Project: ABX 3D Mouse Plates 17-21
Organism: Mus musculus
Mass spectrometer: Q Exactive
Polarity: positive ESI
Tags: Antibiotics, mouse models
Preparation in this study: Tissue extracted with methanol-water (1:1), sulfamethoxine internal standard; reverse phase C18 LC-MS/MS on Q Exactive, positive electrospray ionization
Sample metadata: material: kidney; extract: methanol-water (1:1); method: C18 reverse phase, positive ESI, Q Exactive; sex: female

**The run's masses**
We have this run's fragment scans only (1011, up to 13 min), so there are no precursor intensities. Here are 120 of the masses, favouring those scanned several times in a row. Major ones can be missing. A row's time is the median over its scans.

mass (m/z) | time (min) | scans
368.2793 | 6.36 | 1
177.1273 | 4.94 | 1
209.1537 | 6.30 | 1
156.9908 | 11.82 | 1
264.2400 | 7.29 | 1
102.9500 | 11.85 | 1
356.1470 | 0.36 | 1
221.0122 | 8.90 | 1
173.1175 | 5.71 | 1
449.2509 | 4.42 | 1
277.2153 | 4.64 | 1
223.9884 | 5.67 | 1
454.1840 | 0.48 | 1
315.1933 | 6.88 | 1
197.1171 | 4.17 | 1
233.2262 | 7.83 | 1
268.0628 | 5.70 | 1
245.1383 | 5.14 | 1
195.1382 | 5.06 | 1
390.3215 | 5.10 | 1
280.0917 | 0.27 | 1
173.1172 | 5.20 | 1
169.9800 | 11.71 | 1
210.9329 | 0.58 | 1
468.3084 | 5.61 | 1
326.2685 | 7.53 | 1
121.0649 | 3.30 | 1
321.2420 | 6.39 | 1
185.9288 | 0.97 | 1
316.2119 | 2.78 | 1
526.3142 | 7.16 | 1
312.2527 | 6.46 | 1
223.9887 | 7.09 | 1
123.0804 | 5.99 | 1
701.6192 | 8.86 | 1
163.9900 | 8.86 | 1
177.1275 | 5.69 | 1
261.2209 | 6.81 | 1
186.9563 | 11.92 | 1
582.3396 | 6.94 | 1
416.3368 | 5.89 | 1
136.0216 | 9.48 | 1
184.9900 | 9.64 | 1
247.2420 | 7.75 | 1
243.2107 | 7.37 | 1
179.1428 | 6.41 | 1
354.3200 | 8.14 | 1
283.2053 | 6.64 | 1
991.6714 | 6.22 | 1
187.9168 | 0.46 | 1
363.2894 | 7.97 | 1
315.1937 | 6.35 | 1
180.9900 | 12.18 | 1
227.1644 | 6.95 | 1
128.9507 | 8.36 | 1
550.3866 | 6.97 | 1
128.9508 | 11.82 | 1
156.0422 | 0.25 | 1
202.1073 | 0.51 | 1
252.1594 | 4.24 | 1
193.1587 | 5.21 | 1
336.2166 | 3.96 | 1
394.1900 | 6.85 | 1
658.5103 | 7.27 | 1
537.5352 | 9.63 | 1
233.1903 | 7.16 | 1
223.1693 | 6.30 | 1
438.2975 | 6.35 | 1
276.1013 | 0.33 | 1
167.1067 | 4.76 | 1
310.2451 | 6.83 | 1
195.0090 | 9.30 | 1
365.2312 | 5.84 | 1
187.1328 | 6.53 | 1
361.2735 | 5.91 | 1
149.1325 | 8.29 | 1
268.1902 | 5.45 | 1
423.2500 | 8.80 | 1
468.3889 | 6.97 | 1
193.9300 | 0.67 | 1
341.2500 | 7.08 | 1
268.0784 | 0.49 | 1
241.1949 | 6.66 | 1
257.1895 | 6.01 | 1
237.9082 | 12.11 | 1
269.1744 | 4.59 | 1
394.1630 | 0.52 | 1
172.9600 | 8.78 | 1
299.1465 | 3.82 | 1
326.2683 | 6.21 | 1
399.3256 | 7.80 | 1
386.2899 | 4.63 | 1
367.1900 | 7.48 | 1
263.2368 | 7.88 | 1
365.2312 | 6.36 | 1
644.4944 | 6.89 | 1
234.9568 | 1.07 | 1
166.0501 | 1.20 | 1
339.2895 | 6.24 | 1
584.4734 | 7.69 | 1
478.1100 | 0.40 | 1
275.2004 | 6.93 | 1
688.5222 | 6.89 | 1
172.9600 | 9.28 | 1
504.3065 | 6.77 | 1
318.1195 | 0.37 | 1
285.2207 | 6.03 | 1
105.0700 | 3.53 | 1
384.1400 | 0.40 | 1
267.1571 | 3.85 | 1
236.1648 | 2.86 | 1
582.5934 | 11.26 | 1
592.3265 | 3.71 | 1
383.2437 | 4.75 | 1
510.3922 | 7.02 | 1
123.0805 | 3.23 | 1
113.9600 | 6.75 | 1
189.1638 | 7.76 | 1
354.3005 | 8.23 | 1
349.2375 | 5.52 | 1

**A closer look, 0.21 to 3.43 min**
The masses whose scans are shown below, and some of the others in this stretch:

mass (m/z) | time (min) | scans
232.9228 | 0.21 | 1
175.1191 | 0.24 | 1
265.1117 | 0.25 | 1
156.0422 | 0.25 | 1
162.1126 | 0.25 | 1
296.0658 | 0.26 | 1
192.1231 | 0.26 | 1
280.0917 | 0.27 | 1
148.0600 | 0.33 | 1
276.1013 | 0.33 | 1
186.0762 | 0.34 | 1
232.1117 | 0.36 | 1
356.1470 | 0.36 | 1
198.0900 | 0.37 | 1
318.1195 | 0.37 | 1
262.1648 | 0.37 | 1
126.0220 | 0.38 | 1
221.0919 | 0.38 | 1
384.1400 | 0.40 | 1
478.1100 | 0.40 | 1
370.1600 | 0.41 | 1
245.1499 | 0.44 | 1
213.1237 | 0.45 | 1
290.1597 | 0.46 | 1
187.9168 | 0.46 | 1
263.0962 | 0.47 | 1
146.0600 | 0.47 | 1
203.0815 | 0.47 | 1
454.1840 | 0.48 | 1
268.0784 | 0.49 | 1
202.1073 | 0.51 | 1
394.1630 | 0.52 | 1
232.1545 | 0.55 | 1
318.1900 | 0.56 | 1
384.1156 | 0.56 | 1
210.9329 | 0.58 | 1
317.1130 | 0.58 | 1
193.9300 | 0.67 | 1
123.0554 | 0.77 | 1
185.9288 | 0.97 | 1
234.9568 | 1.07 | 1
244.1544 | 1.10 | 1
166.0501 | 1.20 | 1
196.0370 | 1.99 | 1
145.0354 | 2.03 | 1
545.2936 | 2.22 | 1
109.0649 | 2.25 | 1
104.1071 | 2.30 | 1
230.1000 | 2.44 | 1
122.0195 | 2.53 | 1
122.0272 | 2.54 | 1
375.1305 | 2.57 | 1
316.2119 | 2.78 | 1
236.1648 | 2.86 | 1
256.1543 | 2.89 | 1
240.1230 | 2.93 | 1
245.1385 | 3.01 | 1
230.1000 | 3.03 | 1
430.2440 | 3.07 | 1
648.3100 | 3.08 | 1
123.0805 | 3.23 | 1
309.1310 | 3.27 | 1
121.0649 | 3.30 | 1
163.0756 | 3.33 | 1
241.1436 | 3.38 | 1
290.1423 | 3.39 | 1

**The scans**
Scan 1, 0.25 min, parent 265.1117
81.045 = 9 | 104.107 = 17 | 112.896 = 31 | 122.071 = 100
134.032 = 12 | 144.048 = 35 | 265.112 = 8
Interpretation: Ion formula C12H17N4OS+; adduct and structure open. Confidence 1.00. Class: Diazines.
Fragment ions:
265.112 precursor
144.048 C6H10NOS+ (C6H7N3 lost)
122.071 C6H8N3+ (C6H9NOS lost)
81.045 C4H5N2+ (C8H12N2OS lost)

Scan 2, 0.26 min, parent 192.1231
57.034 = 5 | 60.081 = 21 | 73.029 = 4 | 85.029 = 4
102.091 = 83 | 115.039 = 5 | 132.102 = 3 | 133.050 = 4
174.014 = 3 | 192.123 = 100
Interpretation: Ion formula C8H18NO4+; adduct and structure open. Confidence 1.00.
Candidates for C8H18NO4 [M]+, with the chance of each:
C[N+](C)(C)CC(O)C(O)C(O)C=O (in silico) 0.10
C[N+](C)(C)CC1OC(O)C(O)C1O (in silico) 0.05
something else 0.85
Fragment ions:
192.123 precursor
133.050 C5H9O4+ (C3H9N lost)
132.102 C6H14NO2+ (C2H4O2 lost)
115.039 C5H7O3+
102.091 C5H12NO+ (C3H6O3 lost)
85.029 C4H5O2+
73.029 C3H5O2+ (C5H13NO2 lost)
60.081 C3H10N+ (C5H8O4 lost)
57.034 C3H5O+ (C5H13NO3 lost)

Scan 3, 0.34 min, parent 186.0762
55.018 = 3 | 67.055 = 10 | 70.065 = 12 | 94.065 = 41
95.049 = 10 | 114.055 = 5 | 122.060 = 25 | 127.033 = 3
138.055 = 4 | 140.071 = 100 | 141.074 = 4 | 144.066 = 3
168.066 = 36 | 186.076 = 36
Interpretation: C8H12NO4+; most likely C8H11NO4 as [M+H]+. No structure assigned. Confidence 0.84. Class: Carboxylic acids and derivatives.
Candidates for C8H11NO4 [M+H]+, with the chance of each:
2-aminooct-4-ynedioic acid, NC(CC#CCCC(=O)O)C(=O)O 0.21
3-[(E)-2-carboxyethenyl]pyrrolidine-2-carboxylic acid, O=C(O)C=CC1CCNC1C(=O)O 0.04
2-amino-4-prop-1-ynylpentanedioic acid, CC#CC(CC(N)C(=O)O)C(=O)O 0.04
something else 0.71
Fragment ions:
186.076 precursor
168.066 C8H10NO3+ (H2O lost)
140.071 C7H10NO2+ (CH2O2 lost)
122.060 C7H8NO+ (CH2O2 + H2O lost)
114.055 C5H8NO2+ (C3H4O2 lost)
95.049 C6H7O+ (C2H5NO3 lost)
94.065 C6H8N+ (C2H4O4 lost)
70.065 C4H8N+ (C4H4O4 lost)
67.055 C5H7+ (C3H5NO4 lost)

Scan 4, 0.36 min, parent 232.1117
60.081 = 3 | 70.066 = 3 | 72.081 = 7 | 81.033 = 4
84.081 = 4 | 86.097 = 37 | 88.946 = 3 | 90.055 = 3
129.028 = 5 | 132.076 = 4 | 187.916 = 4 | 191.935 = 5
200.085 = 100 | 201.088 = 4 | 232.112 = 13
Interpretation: Precursor loses CH4O to 200.085. Small ions: 86.097 C5H12N+, 72.081 C4H10N+. Candidate ion formulas, none certain: C9H18N3O2S+ 0.42. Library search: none.

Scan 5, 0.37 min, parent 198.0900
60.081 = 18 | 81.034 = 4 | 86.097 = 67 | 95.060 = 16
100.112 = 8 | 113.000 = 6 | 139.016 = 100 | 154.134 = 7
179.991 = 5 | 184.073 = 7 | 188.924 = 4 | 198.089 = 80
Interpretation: Ion formula C6H17NO4P+; adduct and structure open. Confidence 0.91.
Candidates for C6H16NO4P [M+H]+, with the chance of each:
2-[hydroxy(methoxy)phosphoryl]oxyethyl-trimethylazanium, COP(=O)([O-])OCC[N+](C)(C)C 0.17
something else 0.83
Fragment ions:
198.089 precursor
184.073 C5H15NO4P+ (CH2 lost)
139.016 C3H8O4P+ (C3H9N lost)
113.000 CH6O4P+ (C5H11N lost)
100.112 C6H14N+ (H3PO4 lost)
86.097 C5H12N+ (CH5O4P lost)
60.081 C3H10N+ (C3H7O4P lost)

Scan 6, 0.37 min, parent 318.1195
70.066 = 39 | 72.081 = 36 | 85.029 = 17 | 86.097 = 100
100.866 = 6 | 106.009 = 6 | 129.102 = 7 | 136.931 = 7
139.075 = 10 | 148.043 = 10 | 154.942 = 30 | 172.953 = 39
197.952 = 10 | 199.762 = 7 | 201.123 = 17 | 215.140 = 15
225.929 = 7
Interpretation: Small ions: 86.097 C5H12N+, 85.029 C4H5O2+, 72.081 C4H10N+, 70.066 C4H8N+. No formula scored well. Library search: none.

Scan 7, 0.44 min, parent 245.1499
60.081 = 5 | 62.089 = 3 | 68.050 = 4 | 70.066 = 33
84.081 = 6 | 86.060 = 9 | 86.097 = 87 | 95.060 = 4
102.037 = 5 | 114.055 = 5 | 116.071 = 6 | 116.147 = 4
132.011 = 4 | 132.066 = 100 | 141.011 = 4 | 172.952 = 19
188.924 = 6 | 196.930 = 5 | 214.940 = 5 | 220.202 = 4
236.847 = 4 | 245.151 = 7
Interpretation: Tentatively CC(C)CC(N)C(=O)N1CC(O)CC1C(=O)O or a related isomer (C11H20N2O4, [M+H]+). Confidence 0.66.
Fragment ions:
245.151 precursor
132.066 C5H10NO3+ (C6H11NO lost)
116.071 C5H10NO2+ (C6H11NO2 lost)
114.055 C5H8NO2+ (C6H13NO2 lost)
86.097 C5H12N+ (C6H9NO4 lost)
86.060 C4H8NO+ (C7H13NO3 lost)
84.081 C5H10N+ (C6H11NO4 lost)
70.066 C4H8N+ (C7H13NO4 lost)
68.050 C4H6N+ (C7H15NO4 lost)
60.081 C3H10N+ (C8H11NO4 lost)

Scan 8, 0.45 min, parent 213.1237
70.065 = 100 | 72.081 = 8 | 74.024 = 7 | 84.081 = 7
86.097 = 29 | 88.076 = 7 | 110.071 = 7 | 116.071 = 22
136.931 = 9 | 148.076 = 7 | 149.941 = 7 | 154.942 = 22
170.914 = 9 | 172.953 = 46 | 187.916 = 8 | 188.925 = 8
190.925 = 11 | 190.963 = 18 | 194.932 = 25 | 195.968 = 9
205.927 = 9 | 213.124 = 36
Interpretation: C10H17N2O3+; most likely C10H16N2O3 as [M+H]+. No structure assigned. Confidence 0.76.
Fragment ions:
213.124 precursor
148.076 C9H10NO+
116.071 C5H10NO2+ (C5H7NO lost)
88.076 C4H10NO+ (C6H7NO2 lost)
86.097 C5H12N+ (C5H5NO3 lost)
84.081 C5H10N+ (C5H7NO3 lost)
74.024 C2H4NO2+ (C8H13NO lost)
72.081 C4H10N+ (C6H7NO3 lost)
70.065 C4H8N+ (C6H9NO3 lost)

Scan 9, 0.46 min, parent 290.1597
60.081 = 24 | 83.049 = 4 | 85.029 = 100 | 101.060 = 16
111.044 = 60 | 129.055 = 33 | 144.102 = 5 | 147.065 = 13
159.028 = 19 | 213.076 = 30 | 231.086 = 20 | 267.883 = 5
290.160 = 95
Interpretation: [M+H]+ of CAR 6:1;O2, C13H23NO6; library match, given at the level the spectrum supports.
Fragment ions:
290.160 precursor
231.086 C10H15O6+ (C3H9N lost)
213.076 C10H13O5+
144.102 C7H14NO2+ (C6H10O4 lost)
129.055 C6H9O3+ (C7H15NO3 lost)
111.044 C6H7O2+ (C7H17NO4 lost)
101.060 C5H9O2+ (C8H15NO4 lost)
85.029 C4H5O2+
83.049 C5H7O+
60.081 C3H10N+

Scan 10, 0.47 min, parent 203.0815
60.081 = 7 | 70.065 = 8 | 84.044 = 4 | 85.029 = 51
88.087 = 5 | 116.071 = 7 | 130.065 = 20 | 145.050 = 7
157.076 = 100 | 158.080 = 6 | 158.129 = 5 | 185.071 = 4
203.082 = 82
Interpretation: Ion formula C11H11N2O2+; adduct and structure open. Confidence 0.99.
Candidates for C11H10N2O2 [M+H]+, with the chance of each:
Imino-tryptophan, N=C(Cc1c[nH]c2ccccc12)C(=O)O 0.07
1,2,3,6-tetrahydropyrrolo[3,2-e]indole-2-carboxylic acid, O=C(O)C1Cc2c(ccc3[nH]ccc23)N1 0.05
something else 0.88
Fragment ions:
203.082 precursor
185.071 C11H9N2O+ (H2O lost)
157.076 C10H9N2+ (CH2O2 lost)
130.065 C9H8N+ (C2H3NO2 lost)
85.029 C4H5O2+ (C7H6N2 lost)
84.044 C4H6NO+ (C7H5NO lost)

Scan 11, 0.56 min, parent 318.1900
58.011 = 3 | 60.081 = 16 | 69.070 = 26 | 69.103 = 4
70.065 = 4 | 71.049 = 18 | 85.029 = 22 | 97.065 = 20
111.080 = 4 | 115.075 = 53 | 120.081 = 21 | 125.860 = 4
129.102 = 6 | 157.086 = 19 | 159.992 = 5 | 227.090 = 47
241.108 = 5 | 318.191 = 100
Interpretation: A weak lead: CAR 8:1;O2, C15H27NO6, [M+H]+. Confidence 0.53.
Fragment ions:
318.191 precursor
157.086 C8H13O3+ (C7H15NO3 lost)
120.081 C8H10N+
115.075 C6H11O2+
111.080 C7H11O+
97.065 C6H9O+
85.029 C4H5O2+
71.049 C4H7O+
70.065 C4H8N+
69.070 C5H9+
60.081 C3H10N+

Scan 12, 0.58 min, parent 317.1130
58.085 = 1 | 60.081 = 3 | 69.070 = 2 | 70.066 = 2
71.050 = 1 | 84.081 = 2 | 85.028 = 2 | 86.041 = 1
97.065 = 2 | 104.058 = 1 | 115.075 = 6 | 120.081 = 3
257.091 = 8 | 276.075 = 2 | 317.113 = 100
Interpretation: Best formula C16H16N2O5 as [M+H]+; not identified further.
Fragment ions:
317.113 precursor
257.091 C14H13N2O3+ (C2H4O2 lost)
120.081 C8H10N+ (C8H7NO5 lost)
115.075 C6H11O2+
97.065 C6H9O+
85.028 C4H5O2+
84.081 C5H10N+
71.050 C4H7O+
70.066 C4H8N+
69.070 C5H9+
60.081 C3H10N+

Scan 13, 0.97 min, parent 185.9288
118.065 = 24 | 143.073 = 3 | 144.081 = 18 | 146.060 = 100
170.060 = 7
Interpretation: No formula scored well. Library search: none.

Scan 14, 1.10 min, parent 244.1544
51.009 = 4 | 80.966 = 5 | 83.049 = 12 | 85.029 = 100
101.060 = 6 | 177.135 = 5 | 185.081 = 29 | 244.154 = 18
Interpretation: Ion formula C12H22NO4+; adduct and structure open. Confidence 1.00. Class: Fatty Acyls.
Fragment ions:
244.154 precursor
185.081 C9H13O4+ (C3H9N lost)
101.060 C5H9O2+ (C7H13NO2 lost)
85.029 C4H5O2+ (C8H17NO2 lost)
83.049 C5H7O+ (C7H15NO3 lost)

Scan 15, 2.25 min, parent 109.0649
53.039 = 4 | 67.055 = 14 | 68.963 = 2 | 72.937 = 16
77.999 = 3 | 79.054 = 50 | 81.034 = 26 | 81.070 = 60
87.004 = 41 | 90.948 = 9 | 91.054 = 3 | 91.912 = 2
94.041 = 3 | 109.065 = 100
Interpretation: C7H9O+; most likely C7H8O as [M+H]+. No structure assigned. Confidence 0.95.
Candidates for C7H8O [M+H]+, with the chance of each:
2-Allylfuran, C=CCc1ccco1 0.06
3-prop-2-enylfuran, C=CCc1ccoc1 0.04
something else 0.90
Fragment ions:
109.065 precursor
91.054 C7H7+ (H2O lost)
81.070 C6H9+ (CO lost)
81.034 C5H5O+ (C2H4 lost)
79.054 C6H7+ (CH2O lost)
67.055 C5H7+ (C2H2O lost)
53.039 C4H5+ (C3H4O lost)

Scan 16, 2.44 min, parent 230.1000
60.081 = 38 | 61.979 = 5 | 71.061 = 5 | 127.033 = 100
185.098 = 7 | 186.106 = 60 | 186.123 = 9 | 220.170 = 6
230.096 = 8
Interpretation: Small ions: 71.061 C3H7N2+, 60.081 C3H10N+. No formula scored well. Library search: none.

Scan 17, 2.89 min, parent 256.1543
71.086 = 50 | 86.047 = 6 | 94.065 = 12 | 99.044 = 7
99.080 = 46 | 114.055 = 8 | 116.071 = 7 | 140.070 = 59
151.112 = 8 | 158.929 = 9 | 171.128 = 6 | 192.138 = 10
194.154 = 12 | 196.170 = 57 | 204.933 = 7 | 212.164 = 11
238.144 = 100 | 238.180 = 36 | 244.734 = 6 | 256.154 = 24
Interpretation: Tentative composition C13H22NO4+. Confidence 0.87.
Fragment ions:
256.154 precursor
238.144 C13H20NO3+ (H2O lost)
212.164 C12H22NO2+ (CO2 lost)
194.154 C12H20NO+ (CH2O3 lost)
192.138 C12H18NO+ (CH2O2 + H2O lost)
151.112 C10H15O+ (C3H7NO3 lost)
140.070 C7H10NO2+ (C6H12O2 lost)
116.071 C5H10NO2+ (C8H12O2 lost)
114.055 C5H8NO2+ (C8H14O2 lost)
99.080 C6H11O+ (C7H11NO3 lost)
99.044 C5H7O2+ (C8H15NO2 lost)
94.065 C6H8N+ (C7H14O4 lost)
71.086 C5H11+ (C8H11NO4 lost)

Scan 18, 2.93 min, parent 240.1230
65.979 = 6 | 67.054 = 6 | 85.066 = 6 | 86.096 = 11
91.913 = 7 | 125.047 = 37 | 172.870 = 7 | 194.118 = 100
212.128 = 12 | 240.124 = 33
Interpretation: C12H18NO4+; most likely C12H17NO4 as [M+H]+. No structure assigned. Confidence 0.95. Class: Carboxylic acids and derivatives.
Candidates for C12H17NO4 [M+H]+, with the chance of each:
CC(C)CC(Nc1ccc(O)c(O)c1)C(=O)O (in silico) 0.16
something else 0.84
Fragment ions:
240.124 precursor
212.128 C11H18NO3+ (CO lost)
194.118 C11H16NO2+ (CH2O2 lost)
125.047 C6H7NO2+•
86.096 C5H12N+ (C7H6O4 lost)
67.054 C5H7+ (C7H11NO4 lost)

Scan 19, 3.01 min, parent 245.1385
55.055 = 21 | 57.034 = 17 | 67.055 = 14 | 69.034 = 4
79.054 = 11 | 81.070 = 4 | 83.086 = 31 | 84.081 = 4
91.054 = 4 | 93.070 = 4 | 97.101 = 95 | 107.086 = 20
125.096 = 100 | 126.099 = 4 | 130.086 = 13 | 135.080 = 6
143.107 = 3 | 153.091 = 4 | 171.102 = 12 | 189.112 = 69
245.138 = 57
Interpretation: Ion formula C12H21O5+; adduct and structure open. Confidence 1.00.
Fragment ions:
245.138 precursor
189.112 C9H17O4+ (C3H4O lost)
171.102 C9H15O3+ (C3H6O2 lost)
153.091 C9H13O2+ (C3H8O3 lost)
135.080 C9H11O+
125.096 C8H13O+ (C4H8O4 lost)
107.086 C8H11+ (C4H10O5 lost)
97.101 C7H13+ (C5H8O5 lost)
93.070 C7H9+ (C5H12O5 lost)
83.086 C6H11+ (C6H10O5 lost)
79.054 C6H7+ (C6H14O5 lost)
69.034 C4H5O+ (C8H16O4 lost)
67.055 C5H7+ (C7H14O5 lost)
57.034 C3H5O+ (C9H16O4 lost)
55.055 C4H7+ (C8H14O5 lost)

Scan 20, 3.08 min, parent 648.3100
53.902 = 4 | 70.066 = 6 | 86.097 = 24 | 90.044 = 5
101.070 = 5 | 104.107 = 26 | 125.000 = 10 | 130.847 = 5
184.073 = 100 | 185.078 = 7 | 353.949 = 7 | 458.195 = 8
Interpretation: Tentative composition C28H52NNaO12P+. Another ion of the same compound would help confirm this. Confidence 0.88.
Fragment ions:
104.107 C5H14NO+
86.097 C5H12N+
70.066 C4H8N+

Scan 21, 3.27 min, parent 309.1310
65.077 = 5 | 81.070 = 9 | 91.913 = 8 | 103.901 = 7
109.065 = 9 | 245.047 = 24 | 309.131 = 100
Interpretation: Tentative composition C14H22NaO6+. This scan alone may not settle the call.

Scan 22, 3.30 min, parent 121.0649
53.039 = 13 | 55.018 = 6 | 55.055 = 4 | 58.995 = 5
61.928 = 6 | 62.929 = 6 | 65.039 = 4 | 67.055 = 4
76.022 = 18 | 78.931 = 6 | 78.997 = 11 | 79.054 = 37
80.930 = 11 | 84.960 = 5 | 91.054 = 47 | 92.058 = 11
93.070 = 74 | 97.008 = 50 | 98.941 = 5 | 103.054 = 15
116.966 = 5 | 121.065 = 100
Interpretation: Ion formula C8H9O+; adduct and structure open. Confidence 0.99.
Fragment ions:
121.065 precursor
103.054 C8H7+ (H2O lost)
93.070 C7H9+ (CO lost)
91.054 C7H7+ (CH2O lost)
79.054 C6H7+ (C2H2O lost)
67.055 C5H7+ (C3H2O lost)
65.039 C5H5+ (C3H4O lost)
55.055 C4H7+ (C4H2O lost)
55.018 C3H3O+ (C5H6 lost)
53.039 C4H5+ (C4H4O lost)

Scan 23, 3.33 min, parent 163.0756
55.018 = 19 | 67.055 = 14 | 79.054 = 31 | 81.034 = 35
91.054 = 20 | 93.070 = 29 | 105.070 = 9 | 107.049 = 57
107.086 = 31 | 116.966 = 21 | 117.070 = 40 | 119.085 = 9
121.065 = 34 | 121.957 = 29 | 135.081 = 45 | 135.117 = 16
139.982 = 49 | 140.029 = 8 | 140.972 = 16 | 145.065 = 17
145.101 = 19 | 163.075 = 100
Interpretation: Ion formula C10H11O2+; adduct and structure open. Confidence 1.00.
Fragment ions:
163.075 precursor
145.065 C10H9O+ (H2O lost)
135.081 C9H11O+ (CO lost)
121.065 C8H9O+ (C2H2O lost)
119.085 C9H11+ (CO2 lost)
117.070 C9H9+ (CH2O2 lost)
107.086 C8H11+ (C2O2 lost)
107.049 C7H7O+ (C3H4O lost)
105.070 C8H9+ (C2H2O2 lost)
93.070 C7H9+ (C3H2O2 lost)
91.054 C7H7+ (C3H4O2 lost)
81.034 C5H5O+ (C5H6O lost)
79.054 C6H7+ (C4H4O2 lost)
67.055 C5H7+ (C5H4O2 lost)
55.018 C3H3O+ (C7H8O lost)

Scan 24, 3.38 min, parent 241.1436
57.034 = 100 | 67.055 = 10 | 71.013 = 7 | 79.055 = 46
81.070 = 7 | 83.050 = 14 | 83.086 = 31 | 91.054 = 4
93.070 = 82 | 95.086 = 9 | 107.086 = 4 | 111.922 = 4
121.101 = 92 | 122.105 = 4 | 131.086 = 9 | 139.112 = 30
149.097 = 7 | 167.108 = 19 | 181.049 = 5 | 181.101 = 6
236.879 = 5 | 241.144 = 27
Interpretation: Ion formula C13H21O4+; adduct and structure open. Confidence 0.99.
Fragment ions:
241.144 precursor
167.108 C10H15O2+ (C3H6O2 lost)
149.097 C10H13O+ (C3H8O3 lost)
139.112 C9H15O+ (C4H6O3 lost)
131.086 C10H11+
121.101 C9H13+ (C4H8O4 lost)
107.086 C8H11+ (C5H10O4 lost)
95.086 C7H11+ (C6H10O4 lost)
93.070 C7H9+ (C6H12O4 lost)
91.054 C7H7+ (C6H14O4 lost)
83.086 C6H11+ (C7H10O4 lost)
83.050 C5H7O+ (C8H14O3 lost)
81.070 C6H9+ (C7H12O4 lost)
79.055 C6H7+ (C7H14O4 lost)
71.013 C3H3O2+ (C10H18O2 lost)
67.055 C5H7+ (C8H14O4 lost)
57.034 C3H5O+ (C10H16O3 lost)

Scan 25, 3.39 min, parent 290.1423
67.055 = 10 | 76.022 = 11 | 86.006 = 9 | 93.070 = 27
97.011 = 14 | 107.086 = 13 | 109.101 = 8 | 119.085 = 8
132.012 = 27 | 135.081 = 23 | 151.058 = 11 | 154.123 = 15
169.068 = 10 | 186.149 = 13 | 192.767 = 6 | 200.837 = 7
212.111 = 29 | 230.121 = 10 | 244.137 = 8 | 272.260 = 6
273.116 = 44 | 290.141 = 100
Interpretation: C13H24NO4S+; most likely C13H23NO4S as [M+H]+. No structure assigned. Confidence 0.93. Class: Carboxylic acids and derivatives.
Candidates for C13H23NO4S [M+H]+, with the chance of each:
COC(=O)CCCCCCCC1NC(C(=O)O)CS1 (in silico) 0.19
something else 0.81
Fragment ions:
290.141 precursor
273.116 C13H21O4S+ (NH3 lost)
244.137 C12H22NO2S+ (CH2O2 lost)
230.121 C11H20NO2S+ (C2H4O2 lost)
212.111 C11H18NOS+ (C2H6O3 lost)
186.149 C10H20NO2+ (C3H4O2S lost)
169.068 C9H13OS+ (C4H11NO3 lost)
154.123 C9H16NO+ (C4H8O3S lost)
151.058 C9H11S+
135.081 C9H11O+
132.012 C4H6NO2S+ (C9H18O2 lost)
119.085 C9H11+
109.101 C8H13+ (C5H11NO4S lost)
107.086 C8H11+ (C5H13NO4S lost)
97.011 C5H5S+ (C8H19NO4 lost)
93.070 C7H9+ (C6H15NO4S lost)
86.006 C3H4NS+
76.022 C2H6NS+
67.055 C5H7+

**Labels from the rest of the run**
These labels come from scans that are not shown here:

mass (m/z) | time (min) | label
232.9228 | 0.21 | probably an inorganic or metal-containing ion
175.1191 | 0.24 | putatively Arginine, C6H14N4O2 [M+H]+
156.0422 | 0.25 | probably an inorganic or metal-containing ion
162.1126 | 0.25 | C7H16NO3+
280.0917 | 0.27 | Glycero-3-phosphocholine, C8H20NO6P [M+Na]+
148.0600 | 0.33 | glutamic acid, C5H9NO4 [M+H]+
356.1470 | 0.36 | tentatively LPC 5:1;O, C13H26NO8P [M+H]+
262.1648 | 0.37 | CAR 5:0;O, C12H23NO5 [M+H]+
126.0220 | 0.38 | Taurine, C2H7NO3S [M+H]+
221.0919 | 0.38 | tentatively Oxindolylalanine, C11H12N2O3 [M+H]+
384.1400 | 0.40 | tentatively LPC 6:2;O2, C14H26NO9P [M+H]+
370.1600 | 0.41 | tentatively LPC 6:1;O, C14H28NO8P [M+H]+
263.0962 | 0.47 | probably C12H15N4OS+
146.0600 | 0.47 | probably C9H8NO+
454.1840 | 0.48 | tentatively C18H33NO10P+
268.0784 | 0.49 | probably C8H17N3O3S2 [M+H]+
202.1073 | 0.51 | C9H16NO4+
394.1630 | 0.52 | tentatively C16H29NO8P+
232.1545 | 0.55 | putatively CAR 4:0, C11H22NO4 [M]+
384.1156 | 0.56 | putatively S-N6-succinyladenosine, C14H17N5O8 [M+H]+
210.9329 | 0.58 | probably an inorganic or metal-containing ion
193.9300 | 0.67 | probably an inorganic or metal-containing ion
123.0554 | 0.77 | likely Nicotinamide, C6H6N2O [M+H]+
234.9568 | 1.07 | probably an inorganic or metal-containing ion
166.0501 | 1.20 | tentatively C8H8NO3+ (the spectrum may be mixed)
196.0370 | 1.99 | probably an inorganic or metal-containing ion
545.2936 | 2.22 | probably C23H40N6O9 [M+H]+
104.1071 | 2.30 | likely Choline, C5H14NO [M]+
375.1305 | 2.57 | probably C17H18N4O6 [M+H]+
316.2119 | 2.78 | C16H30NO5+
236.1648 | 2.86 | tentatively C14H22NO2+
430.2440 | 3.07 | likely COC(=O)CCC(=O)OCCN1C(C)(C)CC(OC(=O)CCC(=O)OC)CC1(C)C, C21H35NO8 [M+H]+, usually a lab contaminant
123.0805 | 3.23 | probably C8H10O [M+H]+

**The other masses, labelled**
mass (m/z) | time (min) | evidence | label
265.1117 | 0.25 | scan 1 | C12H17N4OS+
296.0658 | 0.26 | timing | probably [M+K]+ of the molecule that gives 280.0917 (Glycero-3-phosphocholine)
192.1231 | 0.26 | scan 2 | C8H18NO4+
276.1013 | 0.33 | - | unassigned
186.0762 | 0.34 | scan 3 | probably C8H11NO4 [M+H]+
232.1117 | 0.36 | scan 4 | unassigned
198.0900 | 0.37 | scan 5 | C6H17NO4P+
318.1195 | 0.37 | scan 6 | unassigned
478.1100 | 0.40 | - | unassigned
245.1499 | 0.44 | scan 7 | tentatively CC(C)CC(N)C(=O)N1CC(O)CC1C(=O)O or an isomer, C11H20N2O4 [M+H]+
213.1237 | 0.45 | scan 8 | probably C10H16N2O3 [M+H]+
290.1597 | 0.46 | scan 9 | putatively CAR 6:1;O2, C13H23NO6 [M+H]+
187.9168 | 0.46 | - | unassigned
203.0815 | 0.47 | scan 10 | C11H11N2O2+
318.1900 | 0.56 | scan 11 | tentatively CAR 8:1;O2, C15H27NO6 [M+H]+
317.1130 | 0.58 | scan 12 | probably C16H16N2O5 [M+H]+
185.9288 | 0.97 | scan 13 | unassigned
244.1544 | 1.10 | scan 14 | C12H22NO4+
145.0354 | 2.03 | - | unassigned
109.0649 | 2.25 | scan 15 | probably C7H8O [M+H]+
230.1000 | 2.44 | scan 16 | unassigned
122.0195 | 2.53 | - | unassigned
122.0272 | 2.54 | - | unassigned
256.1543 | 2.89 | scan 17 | tentatively C13H22NO4+
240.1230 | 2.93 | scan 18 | probably C12H17NO4 [M+H]+
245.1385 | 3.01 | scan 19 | C12H21O5+
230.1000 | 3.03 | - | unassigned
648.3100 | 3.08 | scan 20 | tentatively C28H52NNaO12P+
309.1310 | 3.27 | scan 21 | tentatively C14H22NaO6+
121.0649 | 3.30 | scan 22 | C8H9O+
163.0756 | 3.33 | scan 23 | C10H11O2+
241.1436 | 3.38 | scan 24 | C13H21O4+
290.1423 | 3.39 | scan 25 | probably C13H23NO4S [M+H]+

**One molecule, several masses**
- At 0.27 min, 2 masses probably come from one molecule, Glycero-3-phosphocholine (C8H20NO6P): 280.0917 [M+Na]+ and 296.0658 [M+K]+.